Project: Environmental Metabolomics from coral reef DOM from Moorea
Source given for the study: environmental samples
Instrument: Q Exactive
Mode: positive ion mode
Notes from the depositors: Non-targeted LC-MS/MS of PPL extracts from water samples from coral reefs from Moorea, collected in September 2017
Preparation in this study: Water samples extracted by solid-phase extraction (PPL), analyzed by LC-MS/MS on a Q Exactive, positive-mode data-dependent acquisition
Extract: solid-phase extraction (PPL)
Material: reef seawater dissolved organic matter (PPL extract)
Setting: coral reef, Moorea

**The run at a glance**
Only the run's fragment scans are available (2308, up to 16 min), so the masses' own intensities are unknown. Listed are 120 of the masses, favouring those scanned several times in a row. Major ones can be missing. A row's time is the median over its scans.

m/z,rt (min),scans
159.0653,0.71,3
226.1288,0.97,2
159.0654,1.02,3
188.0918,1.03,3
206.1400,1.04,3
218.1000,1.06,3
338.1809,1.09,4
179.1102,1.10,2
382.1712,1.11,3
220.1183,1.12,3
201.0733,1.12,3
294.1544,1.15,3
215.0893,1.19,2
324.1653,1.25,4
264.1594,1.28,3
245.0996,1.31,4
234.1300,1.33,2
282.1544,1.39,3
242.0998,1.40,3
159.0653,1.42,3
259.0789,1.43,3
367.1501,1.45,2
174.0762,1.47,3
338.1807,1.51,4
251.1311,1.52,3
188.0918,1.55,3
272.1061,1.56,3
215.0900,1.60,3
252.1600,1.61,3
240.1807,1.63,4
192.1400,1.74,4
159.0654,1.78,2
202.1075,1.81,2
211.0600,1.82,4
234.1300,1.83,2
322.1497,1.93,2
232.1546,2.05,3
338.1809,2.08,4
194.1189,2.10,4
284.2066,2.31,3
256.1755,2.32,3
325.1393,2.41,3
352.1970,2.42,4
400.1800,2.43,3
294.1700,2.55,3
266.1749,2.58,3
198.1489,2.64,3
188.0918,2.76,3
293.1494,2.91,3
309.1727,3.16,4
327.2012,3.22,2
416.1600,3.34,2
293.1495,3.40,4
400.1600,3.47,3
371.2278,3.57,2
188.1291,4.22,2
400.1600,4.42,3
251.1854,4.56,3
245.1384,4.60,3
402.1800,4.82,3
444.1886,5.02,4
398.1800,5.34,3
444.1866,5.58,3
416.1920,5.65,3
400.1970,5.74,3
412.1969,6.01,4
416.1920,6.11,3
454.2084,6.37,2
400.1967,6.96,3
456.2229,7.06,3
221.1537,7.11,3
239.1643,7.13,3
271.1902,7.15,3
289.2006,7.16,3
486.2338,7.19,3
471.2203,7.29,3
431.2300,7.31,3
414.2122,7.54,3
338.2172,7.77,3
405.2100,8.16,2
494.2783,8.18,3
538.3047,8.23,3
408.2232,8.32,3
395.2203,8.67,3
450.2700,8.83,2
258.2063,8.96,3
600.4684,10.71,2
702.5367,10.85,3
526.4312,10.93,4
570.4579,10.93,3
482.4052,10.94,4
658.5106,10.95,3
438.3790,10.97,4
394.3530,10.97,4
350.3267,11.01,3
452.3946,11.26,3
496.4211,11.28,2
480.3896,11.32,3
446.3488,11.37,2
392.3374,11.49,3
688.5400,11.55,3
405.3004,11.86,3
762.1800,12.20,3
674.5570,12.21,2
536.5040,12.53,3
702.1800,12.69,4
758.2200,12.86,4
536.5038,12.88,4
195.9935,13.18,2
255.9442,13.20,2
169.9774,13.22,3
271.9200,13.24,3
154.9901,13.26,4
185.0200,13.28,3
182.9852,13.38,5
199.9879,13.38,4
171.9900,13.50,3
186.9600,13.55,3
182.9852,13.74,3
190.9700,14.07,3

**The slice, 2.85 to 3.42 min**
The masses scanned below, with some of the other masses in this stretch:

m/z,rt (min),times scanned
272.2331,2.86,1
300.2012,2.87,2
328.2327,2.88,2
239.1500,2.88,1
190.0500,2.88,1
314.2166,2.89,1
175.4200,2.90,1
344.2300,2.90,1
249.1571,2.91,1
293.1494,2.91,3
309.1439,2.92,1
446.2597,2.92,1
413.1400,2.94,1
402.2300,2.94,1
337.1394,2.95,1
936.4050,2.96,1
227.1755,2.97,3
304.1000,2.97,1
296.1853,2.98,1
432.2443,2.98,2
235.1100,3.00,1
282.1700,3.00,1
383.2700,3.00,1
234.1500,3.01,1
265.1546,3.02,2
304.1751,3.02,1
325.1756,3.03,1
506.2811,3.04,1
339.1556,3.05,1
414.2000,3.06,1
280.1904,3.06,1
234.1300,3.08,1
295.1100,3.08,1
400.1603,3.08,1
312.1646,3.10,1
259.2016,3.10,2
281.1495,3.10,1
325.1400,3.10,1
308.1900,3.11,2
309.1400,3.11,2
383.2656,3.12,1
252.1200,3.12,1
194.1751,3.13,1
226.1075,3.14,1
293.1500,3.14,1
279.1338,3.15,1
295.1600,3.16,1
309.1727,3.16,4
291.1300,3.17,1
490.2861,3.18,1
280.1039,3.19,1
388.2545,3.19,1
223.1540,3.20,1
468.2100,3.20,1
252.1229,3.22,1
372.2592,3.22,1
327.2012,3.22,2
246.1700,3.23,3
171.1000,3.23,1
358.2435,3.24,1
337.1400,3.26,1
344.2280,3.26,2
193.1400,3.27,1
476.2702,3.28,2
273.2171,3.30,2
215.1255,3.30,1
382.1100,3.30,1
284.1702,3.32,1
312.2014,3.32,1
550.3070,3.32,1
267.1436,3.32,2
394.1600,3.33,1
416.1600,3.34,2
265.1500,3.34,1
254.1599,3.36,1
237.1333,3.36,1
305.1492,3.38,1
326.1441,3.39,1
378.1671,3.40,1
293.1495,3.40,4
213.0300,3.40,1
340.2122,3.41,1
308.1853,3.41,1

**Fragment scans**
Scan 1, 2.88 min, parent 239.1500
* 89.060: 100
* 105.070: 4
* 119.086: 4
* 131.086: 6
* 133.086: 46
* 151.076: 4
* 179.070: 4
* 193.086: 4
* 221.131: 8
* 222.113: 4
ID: Tentatively pentaethylene glycol, OCCOCCOCCOCCOCCO (C10H22O6, [M+H]+). A better scan would help confirm this. Confidence 0.69.
Structure candidates for C10H22O6 [M+H]+, most likely first: 69% pentaethylene glycol, OCCOCCOCCOCCOCCO | 31% something else
Peak formulas, by exact mass: 89.060 = C4H9O2+ | 105.070 = C8H9+ | 119.086 = C9H11+ | 131.086 = C10H11+ | 133.086 = C6H13O3+

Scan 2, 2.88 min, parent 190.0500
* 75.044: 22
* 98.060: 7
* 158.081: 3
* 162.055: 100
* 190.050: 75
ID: Likely formula C10H7NO3 ([M+H]+, ion C10H8NO3+). Confidence 0.96.
Structure candidates for C10H7NO3 [M+H]+, most likely first: 45% Kynurenic acid, O=C(O)c1cc(=O)c2ccccc2[nH]1 | 55% something else
Peak formulas, by exact mass: 162.055 = C9H8NO2+ | 190.050 = C10H8NO3+ precursor

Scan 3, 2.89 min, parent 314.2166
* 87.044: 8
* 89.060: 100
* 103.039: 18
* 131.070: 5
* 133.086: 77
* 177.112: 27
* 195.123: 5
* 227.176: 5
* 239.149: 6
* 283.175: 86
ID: Likely formula C13H28O7 ([M+NH4]+, ion C13H32NO7+). Confidence 0.84.
Structure candidates for C13H28O7 [M+NH4]+, most likely first: 46% hexaethylene glycol monomethyl ether, COCCOCCOCCOCCOCCOCCO | 54% something else
Peak formulas, by exact mass: 87.044 = C4H7O2+ | 89.060 = C4H9O2+ | 103.039 = C4H7O3+ | 131.070 = C6H11O3+ | 133.086 = C6H13O3+ | 195.123 = C8H19O5+ | 239.149 = C10H23O6+ | 283.175 = C12H27O7+

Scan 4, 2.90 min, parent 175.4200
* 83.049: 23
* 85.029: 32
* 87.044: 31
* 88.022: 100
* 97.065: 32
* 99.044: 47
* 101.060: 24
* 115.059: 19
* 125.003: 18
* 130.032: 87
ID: Formula: undetermined. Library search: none.

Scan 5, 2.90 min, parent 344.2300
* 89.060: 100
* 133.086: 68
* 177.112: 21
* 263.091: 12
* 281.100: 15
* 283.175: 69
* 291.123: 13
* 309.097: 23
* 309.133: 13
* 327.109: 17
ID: Low-mass fragments fit 133.086 C6H13O3+, 89.060 C4H9O2+. Formula: undetermined. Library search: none.

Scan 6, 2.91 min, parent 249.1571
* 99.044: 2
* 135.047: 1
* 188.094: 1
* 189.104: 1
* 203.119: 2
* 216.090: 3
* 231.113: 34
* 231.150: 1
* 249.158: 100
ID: Ion formula C12H22N2NaO2+; adduct and structure open. This ion alone may not settle the call.

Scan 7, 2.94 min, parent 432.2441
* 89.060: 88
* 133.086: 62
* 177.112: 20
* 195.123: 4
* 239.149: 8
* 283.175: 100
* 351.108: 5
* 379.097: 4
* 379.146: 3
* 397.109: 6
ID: Likely formula C17H34O11 ([M+NH4]+, ion C17H38NO11+). Confidence 0.95.
Peak formulas, by exact mass: 89.060 = C4H9O2+ | 133.086 = C6H13O3+ | 177.112 = C8H17O4+ | 239.149 = C10H23O6+ | 283.175 = C12H27O7+

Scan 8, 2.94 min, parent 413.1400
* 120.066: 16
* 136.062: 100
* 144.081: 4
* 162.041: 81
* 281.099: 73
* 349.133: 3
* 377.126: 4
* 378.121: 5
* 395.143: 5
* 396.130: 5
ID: [M+H]+ of C15H20N6O8, probably N6-Threonylcarbamoyladenosine, CC(O)C(NC(=O)Nc1ncnc2c1ncn2C1OC(CO)C(O)C1O)C(=O)O. Confidence 0.74.
Structure candidates for C15H20N6O8 [M+H]+, most likely first: 74% N6-Threonylcarbamoyladenosine, CC(O)C(NC(=O)Nc1ncnc2c1ncn2C1OC(CO)C(O)C1O)C(=O)O | 26% something else
Peak formulas, by exact mass: 120.066 = C4H10NO3+ from *NC(C(=O)O)C(C)O | 136.062 = C5H6N5+ protonated adenine | 144.081 = C10H10N+ | 162.041 = C6H4N5O+ | 281.099 = C10H13N6O4+ from *n1cnc2c(NC(=O)NC(C(=O)O)C(C)O)ncnc21

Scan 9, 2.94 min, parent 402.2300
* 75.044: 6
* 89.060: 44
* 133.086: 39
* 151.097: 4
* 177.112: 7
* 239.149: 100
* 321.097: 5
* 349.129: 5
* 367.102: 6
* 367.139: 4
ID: Low-mass fragments fit 133.086 C6H13O3+, 89.060 C4H9O2+, 75.044 C3H7O2+. Formula: undetermined. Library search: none.

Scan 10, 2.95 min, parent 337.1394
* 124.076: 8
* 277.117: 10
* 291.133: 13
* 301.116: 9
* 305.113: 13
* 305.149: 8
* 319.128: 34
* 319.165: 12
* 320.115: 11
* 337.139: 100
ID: Ion formula probably C16H21N2O6+. Confidence 0.81.
Peak formulas, by exact mass: 124.076 = C7H10NO+ | 305.113 = C15H17N2O5+ | 319.128 = C16H19N2O5+ | 337.139 = C16H21N2O6+ precursor

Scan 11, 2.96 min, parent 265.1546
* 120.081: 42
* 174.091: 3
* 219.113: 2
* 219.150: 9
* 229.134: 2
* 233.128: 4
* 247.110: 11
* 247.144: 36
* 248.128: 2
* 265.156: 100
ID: Ion formula C14H21N2O3+; adduct and structure open. Confidence 1.00.
Peak formulas, by exact mass: 120.081 = C8H10N+ | 174.091 = C11H12NO+ | 219.113 = C12H15N2O2+ | 219.150 = C13H19N2O+ | 229.134 = C14H17N2O+ | 233.128 = C13H17N2O2+ | 247.144 = C14H19N2O2+ | 248.128 = C14H18NO3+ | 265.156 = C14H21N2O3+ precursor

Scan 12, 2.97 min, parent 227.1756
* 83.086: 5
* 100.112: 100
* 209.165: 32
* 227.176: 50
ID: Ion formula C12H23N2O2+; adduct and structure open. Confidence 1.00.
Peak formulas, by exact mass: 83.086 = C6H11+ | 100.112 = C6H14N+ | 209.165 = C12H21N2O+ | 227.176 = C12H23N2O2+ precursor

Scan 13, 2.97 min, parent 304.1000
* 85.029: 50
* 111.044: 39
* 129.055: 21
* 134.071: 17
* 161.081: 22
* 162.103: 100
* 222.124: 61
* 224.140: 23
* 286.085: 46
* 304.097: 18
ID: Low-mass fragments fit 161.081 C7H13O4+, 134.071 C7H8N3+, 129.055 C6H9O3+, 111.044 C6H7O2+, 85.029 C4H5O2+. Formula: undetermined. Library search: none.

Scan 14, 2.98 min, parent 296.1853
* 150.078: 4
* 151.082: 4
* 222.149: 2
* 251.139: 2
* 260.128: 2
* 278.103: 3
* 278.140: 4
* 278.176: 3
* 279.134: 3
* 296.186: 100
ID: Ion formula probably C16H26NO4+. A better scan would help confirm this.

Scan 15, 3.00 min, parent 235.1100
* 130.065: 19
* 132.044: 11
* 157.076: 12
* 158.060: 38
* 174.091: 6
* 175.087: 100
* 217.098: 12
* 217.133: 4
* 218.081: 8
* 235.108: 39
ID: Likely formula C12H14N2O3 ([M+H]+, ion C12H15N2O3+). Confidence 0.86.
Peak formulas, by exact mass: 130.065 = C9H8N+ | 132.044 = C8H6NO+ | 157.076 = C10H9N2+ | 158.060 = C10H8NO+ | 174.091 = C11H12NO+ | 175.087 = C10H11N2O+ | 217.098 = C12H13N2O2+ | 218.081 = C12H12NO3+ | 235.108 = C12H15N2O3+ precursor

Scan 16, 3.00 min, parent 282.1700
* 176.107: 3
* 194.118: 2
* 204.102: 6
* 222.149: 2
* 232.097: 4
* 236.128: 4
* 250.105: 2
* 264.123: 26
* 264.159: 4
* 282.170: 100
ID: Likely formula C15H23NO4 ([M+H]+, ion C15H24NO4+).

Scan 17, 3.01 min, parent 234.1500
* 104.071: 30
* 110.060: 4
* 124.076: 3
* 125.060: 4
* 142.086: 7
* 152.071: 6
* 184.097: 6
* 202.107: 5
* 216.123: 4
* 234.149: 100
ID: Ion formula probably C14H20NO2+. Confidence 0.88.
Peak formulas, by exact mass: 104.071 = C4H10NO2+ | 110.060 = C6H8NO+ | 124.076 = C7H10NO+ | 125.060 = C7H9O2+ | 142.086 = C7H12NO2+ | 152.071 = C8H10NO2+ | 234.149 = C14H20NO2+ precursor

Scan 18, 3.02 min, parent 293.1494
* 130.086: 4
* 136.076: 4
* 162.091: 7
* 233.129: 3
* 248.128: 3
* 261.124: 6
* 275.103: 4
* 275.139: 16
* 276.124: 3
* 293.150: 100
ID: Ion formula C15H21N2O4+; adduct and structure open. May be an in-source fragment. Confidence 0.95.
Peak formulas, by exact mass: 130.086 = C6H12NO2+ | 136.076 = C8H10NO+ | 162.091 = C10H12NO+ | 233.129 = C13H17N2O2+ | 248.128 = C14H18NO3+ | 261.124 = C14H17N2O3+ | 275.139 = C15H19N2O3+ | 276.124 = C15H18NO4+ | 293.150 = C15H21N2O4+ precursor

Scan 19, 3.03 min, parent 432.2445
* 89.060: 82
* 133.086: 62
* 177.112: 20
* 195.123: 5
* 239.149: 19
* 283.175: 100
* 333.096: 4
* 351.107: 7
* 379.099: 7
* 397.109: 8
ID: Likely formula C17H34O11 ([M+NH4]+, ion C17H38NO11+). Confidence 0.94.
Peak formulas, by exact mass: 89.060 = C4H9O2+ | 133.086 = C6H13O3+ | 177.112 = C8H17O4+ | 195.123 = C8H19O5+ | 239.149 = C10H23O6+ | 283.175 = C12H27O7+

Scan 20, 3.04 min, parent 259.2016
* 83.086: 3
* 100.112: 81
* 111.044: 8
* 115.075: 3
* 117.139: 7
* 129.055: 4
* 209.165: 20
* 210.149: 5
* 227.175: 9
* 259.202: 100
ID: Likely formula C13H26N2O3 ([M+H]+, ion C13H27N2O3+). Confidence 0.99. Likely class: Fatty Acyls.
Structure candidates for C13H26N2O3 [M+H]+, most likely first: 45% methyl 6-(6-aminohexylamino)-6-oxohexanoate, COC(=O)CCCCC(=O)NCCCCCCN | 18% 7-(6-aminohexylamino)-7-oxoheptanoic acid, NCCCCCCNC(=O)CCCCCC(=O)O | 37% something else
Peak formulas, by exact mass: 83.086 = C6H11+ | 100.112 = C6H14N+ | 111.044 = C6H7O2+ | 117.139 = C6H17N2+ | 129.055 = C6H9O3+ | 209.165 = C12H21N2O+ | 210.149 = C12H20NO2+ | 227.175 = C12H23N2O2+ | 259.202 = C13H27N2O3+ precursor

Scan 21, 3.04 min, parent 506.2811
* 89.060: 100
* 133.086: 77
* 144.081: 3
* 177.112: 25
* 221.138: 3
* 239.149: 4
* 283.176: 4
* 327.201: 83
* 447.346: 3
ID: Likely formula C20H40O13 ([M+NH4]+, ion C20H44NO13+). Confidence 0.96.
Structure candidates for C20H40O13 [M+NH4]+, most likely first: 20% OCCOCCOCCOCCOCCOCCOCCOC1OC(CO)C(O)C(O)C1O (in silico) | 80% something else
Peak formulas, by exact mass: 89.060 = C4H9O2+ | 133.086 = C6H13O3+ | 177.112 = C8H17O4+ | 283.176 = C12H27O7+ | 327.201 = C14H31O8+

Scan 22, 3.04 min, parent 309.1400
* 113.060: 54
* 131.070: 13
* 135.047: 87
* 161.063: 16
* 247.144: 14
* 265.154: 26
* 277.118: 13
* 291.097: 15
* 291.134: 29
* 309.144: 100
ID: Formula: undetermined. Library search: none.

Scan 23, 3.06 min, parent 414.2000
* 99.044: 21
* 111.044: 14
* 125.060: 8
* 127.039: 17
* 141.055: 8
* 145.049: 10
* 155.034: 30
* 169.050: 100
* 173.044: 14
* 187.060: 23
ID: Low-mass fragments fit 141.055 C7H9O3+, 127.039 C6H7O3+, 125.060 C7H9O2+, 111.044 C6H7O2+, 99.044 C5H7O2+. Ranked ion formulas (unconfirmed): C20H29N3NaO5+ 0.09. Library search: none.

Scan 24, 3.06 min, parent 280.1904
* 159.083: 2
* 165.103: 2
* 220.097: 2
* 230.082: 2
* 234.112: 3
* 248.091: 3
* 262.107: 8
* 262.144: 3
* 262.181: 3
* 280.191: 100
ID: Probably not a sample metabolite as such: calcium adduct ion, CaC10H30N3O3+. Confidence 0.55.

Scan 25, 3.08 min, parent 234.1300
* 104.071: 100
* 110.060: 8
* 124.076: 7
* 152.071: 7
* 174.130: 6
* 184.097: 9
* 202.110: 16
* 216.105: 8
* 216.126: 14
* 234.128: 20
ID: Formula: undetermined. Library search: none.

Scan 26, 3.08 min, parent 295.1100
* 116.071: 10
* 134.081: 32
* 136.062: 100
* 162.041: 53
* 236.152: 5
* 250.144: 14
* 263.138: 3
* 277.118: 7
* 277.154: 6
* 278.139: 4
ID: Low-mass fragments fit 162.041 C6H4N5O+, 136.062 C5H6N5+, 134.081 C5H12NO3+, 116.071 C5H10NO2+. Formula: undetermined. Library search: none.

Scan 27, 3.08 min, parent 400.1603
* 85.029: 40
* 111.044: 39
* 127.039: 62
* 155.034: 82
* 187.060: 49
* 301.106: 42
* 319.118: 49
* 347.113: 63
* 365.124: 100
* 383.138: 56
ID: Ion formula C18H26NO9+; adduct and structure open. Confidence 1.00.
Peak formulas, by exact mass: 85.029 = C4H5O2+ | 111.044 = C6H7O2+ | 127.039 = C6H7O3+ | 155.034 = C7H7O4+ | 187.060 = C8H11O5+ | 301.106 = C17H17O5+ | 319.118 = C17H19O6+ | 347.113 = C18H19O7+ | 365.124 = C18H21O8+

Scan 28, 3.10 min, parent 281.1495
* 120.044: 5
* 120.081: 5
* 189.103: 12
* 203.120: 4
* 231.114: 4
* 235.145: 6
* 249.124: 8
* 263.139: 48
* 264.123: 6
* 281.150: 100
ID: Ion formula C14H21N2O4+; adduct and structure open. Confidence 0.99.
Peak formulas, by exact mass: 120.044 = C7H6NO+ | 120.081 = C8H10N+ | 189.103 = C11H13N2O+ | 231.114 = C13H15N2O2+ | 235.145 = C13H19N2O2+ | 249.124 = C13H17N2O3+ | 263.139 = C14H19N2O3+ | 264.123 = C14H18NO4+ | 281.150 = C14H21N2O4+ precursor

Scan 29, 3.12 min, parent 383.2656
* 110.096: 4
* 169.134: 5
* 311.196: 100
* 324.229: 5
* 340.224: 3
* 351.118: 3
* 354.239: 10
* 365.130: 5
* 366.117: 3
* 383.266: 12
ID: Ranked ion formulas (unconfirmed): C19H35N4O4+ 0.30. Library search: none.

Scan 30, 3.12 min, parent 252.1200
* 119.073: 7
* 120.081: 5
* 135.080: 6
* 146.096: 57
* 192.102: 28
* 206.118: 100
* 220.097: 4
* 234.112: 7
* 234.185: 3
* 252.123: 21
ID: Formula: undetermined. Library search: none.

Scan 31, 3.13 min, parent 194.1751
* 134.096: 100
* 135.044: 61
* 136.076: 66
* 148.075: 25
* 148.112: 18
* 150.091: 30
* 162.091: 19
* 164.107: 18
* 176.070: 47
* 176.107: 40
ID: Formula: undetermined. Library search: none.

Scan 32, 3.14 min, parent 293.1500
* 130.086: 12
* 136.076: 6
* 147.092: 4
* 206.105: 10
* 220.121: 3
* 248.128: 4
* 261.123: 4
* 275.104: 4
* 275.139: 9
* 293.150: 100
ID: Ion formula C15H21N2O4+; adduct and structure open. Confidence 0.99.
Peak formulas, by exact mass: 130.086 = C6H12NO2+ | 136.076 = C8H10NO+ | 147.092 = C9H11N2+ | 206.105 = C11H14N2O2+• | 220.121 = C12H16N2O2+• | 248.128 = C14H18NO3+ | 261.123 = C14H17N2O3+ | 275.139 = C15H19N2O3+ | 293.150 = C15H21N2O4+ precursor

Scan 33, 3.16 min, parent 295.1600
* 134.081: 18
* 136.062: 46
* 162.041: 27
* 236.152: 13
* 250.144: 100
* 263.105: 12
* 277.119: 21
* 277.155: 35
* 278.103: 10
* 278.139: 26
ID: Low-mass fragments fit 134.081 C5H12NO3+. Formula: undetermined. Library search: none.

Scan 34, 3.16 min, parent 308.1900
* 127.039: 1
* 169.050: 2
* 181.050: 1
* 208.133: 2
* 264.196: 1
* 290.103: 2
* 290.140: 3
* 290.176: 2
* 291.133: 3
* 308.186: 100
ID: Formula: undetermined. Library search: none.

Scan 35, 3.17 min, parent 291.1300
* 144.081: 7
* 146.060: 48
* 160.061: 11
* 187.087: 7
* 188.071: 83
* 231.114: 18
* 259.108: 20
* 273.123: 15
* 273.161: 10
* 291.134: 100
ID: Low-mass fragments fit 160.061 C6H10NO4+. Formula: undetermined. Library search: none.

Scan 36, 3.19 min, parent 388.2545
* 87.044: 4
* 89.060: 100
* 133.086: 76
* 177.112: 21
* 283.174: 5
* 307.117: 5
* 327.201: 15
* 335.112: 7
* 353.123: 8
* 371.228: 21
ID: Tentatively Octaethylene glycol, OCCOCCOCCOCCOCCOCCOCCOCCO (C16H34O9, [M+NH4]+). Confidence 0.60.
Structure candidates for C16H34O9 [M+NH4]+, most likely first: 60% Octaethylene glycol, OCCOCCOCCOCCOCCOCCOCCOCCO | 40% something else
Peak formulas, by exact mass: 87.044 = C4H7O2+ | 89.060 = C4H9O2+ | 133.086 = C6H13O3+ | 177.112 = C8H17O4+ | 283.174 = C12H27O7+ | 327.201 = C14H31O8+ | 371.228 = C16H35O9+

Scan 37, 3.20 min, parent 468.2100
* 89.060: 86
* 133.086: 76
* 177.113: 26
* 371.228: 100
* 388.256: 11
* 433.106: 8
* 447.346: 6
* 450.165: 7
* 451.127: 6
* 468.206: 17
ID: Tentatively O=S(=O)(O)OCCOCCOCCOCCOCCOCCOCCOCCO (C16H34O12S, [M+NH4]+). Confidence 0.63.
Structure candidates for C16H34O12S [M+NH4]+, most likely first: 63% O=S(=O)(O)OCCOCCOCCOCCOCCOCCOCCOCCO | 37% something else
Peak formulas, by exact mass: 89.060 = C4H9O2+ | 133.086 = C6H13O3+ | 177.113 = C8H17O4+ | 371.228 = C16H35O9+ | 468.206 = C16H38NO12S+ precursor

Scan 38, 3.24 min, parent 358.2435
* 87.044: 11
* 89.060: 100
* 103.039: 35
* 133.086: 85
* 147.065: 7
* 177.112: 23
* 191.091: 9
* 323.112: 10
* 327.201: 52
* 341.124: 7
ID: Likely formula C15H32O8 ([M+NH4]+, ion C15H36NO8+). Confidence 0.81.
Peak formulas, by exact mass: 87.044 = C4H7O2+ | 89.060 = C4H9O2+ | 103.039 = C4H7O3+ | 133.086 = C6H13O3+ | 147.065 = C6H11O4+ | 177.112 = C8H17O4+ | 191.091 = C8H15O5+ | 327.201 = C14H31O8+

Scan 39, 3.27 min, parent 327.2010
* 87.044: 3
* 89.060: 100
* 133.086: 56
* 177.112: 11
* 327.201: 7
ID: Ion formula C14H31O8+; adduct and structure open. Confidence 1.00. Likely class: Organooxygen compounds.
Peak formulas, by exact mass: 89.060 = C4H9O2+ | 133.086 = C6H13O3+ | 177.112 = C8H17O4+ | 327.201 = C14H31O8+ precursor

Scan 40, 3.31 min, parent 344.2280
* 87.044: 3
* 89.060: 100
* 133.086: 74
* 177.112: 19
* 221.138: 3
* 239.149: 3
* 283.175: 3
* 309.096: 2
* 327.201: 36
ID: Best structure, with high confidence: heptaethylene glycol, OCCOCCOCCOCCOCCOCCOCCO (C14H30O8, [M+NH4]+). Confidence 0.96.
Structure candidates for C14H30O8 [M+NH4]+, most likely first: 96% heptaethylene glycol, OCCOCCOCCOCCOCCOCCOCCO | 4% something else
Peak formulas, by exact mass: 89.060 = C4H9O2+ from *CCOCCO | 133.086 = C6H13O3+ from *CCOCCOCCO | 177.112 = C8H17O4+ from *CCOCCOCCOCCO | 327.201 = C14H31O8+

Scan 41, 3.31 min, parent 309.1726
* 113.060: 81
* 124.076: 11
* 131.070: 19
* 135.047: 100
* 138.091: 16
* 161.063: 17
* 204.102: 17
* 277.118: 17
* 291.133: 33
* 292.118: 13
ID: Low-mass fragments fit 138.091 C8H12NO+, 131.070 C6H11O3+, 124.076 C7H10NO+. Formula: undetermined. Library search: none.

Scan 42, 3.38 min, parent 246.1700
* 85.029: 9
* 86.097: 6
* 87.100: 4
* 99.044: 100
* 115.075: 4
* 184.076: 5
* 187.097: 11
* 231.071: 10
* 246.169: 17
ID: Ion formula C12H24NO4+; adduct and structure open. Confidence 1.00.
Peak formulas, by exact mass: 85.029 = C4H5O2+ | 86.097 = C5H12N+ | 99.044 = C5H7O2+ | 187.097 = C9H15O4+ | 246.169 = C12H24NO4+ precursor

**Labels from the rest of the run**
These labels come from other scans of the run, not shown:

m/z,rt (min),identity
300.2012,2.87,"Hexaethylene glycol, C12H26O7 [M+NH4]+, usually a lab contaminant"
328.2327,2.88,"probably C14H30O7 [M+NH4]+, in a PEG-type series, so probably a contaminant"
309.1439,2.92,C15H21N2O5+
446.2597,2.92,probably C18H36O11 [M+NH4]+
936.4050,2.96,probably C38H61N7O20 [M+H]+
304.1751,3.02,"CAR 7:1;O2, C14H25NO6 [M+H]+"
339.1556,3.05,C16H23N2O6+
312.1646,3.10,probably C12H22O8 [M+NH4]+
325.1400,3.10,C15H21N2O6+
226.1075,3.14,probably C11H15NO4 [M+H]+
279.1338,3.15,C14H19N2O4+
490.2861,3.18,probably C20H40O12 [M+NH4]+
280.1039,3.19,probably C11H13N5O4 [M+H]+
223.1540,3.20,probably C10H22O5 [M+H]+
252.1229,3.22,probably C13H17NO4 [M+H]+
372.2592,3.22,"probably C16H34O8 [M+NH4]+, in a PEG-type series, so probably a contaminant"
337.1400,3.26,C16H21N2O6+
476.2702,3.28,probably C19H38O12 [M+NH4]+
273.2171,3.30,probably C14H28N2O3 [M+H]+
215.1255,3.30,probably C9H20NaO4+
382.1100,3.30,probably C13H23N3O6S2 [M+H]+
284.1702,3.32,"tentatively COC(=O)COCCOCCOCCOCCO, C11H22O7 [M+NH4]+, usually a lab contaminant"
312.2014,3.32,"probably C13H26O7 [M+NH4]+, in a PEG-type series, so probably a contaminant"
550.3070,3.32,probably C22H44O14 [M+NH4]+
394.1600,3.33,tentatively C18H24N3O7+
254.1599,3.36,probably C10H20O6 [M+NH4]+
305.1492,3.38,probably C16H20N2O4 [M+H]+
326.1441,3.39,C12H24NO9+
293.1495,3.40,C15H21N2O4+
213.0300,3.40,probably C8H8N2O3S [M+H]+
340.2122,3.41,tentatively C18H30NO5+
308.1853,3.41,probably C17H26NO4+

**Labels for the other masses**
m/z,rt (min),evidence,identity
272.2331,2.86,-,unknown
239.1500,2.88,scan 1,"tentatively pentaethylene glycol, C10H22O6 [M+H]+, usually a lab contaminant"
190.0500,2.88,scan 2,probably C10H7NO3 [M+H]+
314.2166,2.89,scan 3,probably C13H28O7 [M+NH4]+
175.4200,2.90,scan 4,unknown
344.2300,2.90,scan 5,unknown
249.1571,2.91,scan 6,probably C12H22N2NaO2+
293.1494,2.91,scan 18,C15H21N2O4+
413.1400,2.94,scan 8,"likely N6-Threonylcarbamoyladenosine, C15H20N6O8 [M+H]+"
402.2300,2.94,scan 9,unknown
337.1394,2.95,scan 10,tentatively C16H21N2O6+
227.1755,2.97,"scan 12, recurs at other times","C12H23N2O2+ (perhaps background, or a peak's tail)"
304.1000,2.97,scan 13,unknown
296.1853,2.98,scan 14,tentatively C16H26NO4+
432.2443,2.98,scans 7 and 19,probably C17H34O11 [M+NH4]+
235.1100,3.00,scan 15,probably C12H14N2O3 [M+H]+
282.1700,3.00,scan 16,probably C15H23NO4 [M+H]+
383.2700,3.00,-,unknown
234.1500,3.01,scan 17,tentatively C14H20NO2+
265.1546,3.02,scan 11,C14H21N2O3+
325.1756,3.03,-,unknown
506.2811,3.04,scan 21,probably C20H40O13 [M+NH4]+
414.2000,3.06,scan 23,unknown
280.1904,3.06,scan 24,probably a calcium adduct ion
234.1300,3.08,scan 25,unknown
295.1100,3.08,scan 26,unknown
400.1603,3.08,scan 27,C18H26NO9+
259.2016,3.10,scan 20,probably C13H26N2O3 [M+H]+
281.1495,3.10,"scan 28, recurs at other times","C14H21N2O4+ (perhaps background, or a peak's tail)"
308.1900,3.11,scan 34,unknown
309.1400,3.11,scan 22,unknown
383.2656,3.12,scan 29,unknown
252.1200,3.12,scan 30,unknown
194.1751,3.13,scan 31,unknown
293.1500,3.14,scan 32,C15H21N2O4+
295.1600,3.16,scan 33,unknown
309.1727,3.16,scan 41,unknown
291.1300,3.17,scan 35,unknown
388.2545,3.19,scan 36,"tentatively Octaethylene glycol, C16H34O9 [M+NH4]+, usually a lab contaminant"
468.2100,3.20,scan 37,"tentatively O=S(=O)(O)OCCOCCOCCOCCOCCOCCOCCOCCO, C16H34O12S [M+NH4]+, usually a lab contaminant"
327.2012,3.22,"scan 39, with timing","probably [M+H]+ of the molecule that gives 344.2280 (heptaethylene glycol), usually a lab contaminant"
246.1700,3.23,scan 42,C12H24NO4+
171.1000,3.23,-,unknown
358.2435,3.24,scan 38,probably C15H32O8 [M+NH4]+
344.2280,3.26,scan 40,"heptaethylene glycol, C14H30O8 [M+NH4]+, usually a lab contaminant"
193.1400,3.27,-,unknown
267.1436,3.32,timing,"probably [M+H]+ of the molecule that gives 284.1702 (tentatively COC(=O)COCCOCCOCCOCCO), usually a lab contaminant"
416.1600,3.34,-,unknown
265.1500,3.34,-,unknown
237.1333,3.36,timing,probably [M+H]+ of the molecule that gives 254.1599 (C10H20O6)
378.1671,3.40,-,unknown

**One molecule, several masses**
- At 3.26 min, 2 masses probably come from one molecule, heptaethylene glycol (C14H30O8), usually a lab contaminant: 344.2280 [M+NH4]+ and 327.2012 [M+H]+.
- At 3.32 min, 2 masses probably come from one molecule, tentatively COC(=O)COCCOCCOCCOCCO (C11H22O7), usually a lab contaminant: 284.1702 [M+NH4]+ and 267.1436 [M+H]+.
- At 3.36 min, 2 masses probably come from one molecule, C10H20O6: 254.1599 [M+NH4]+ and 237.1333 [M+H]+.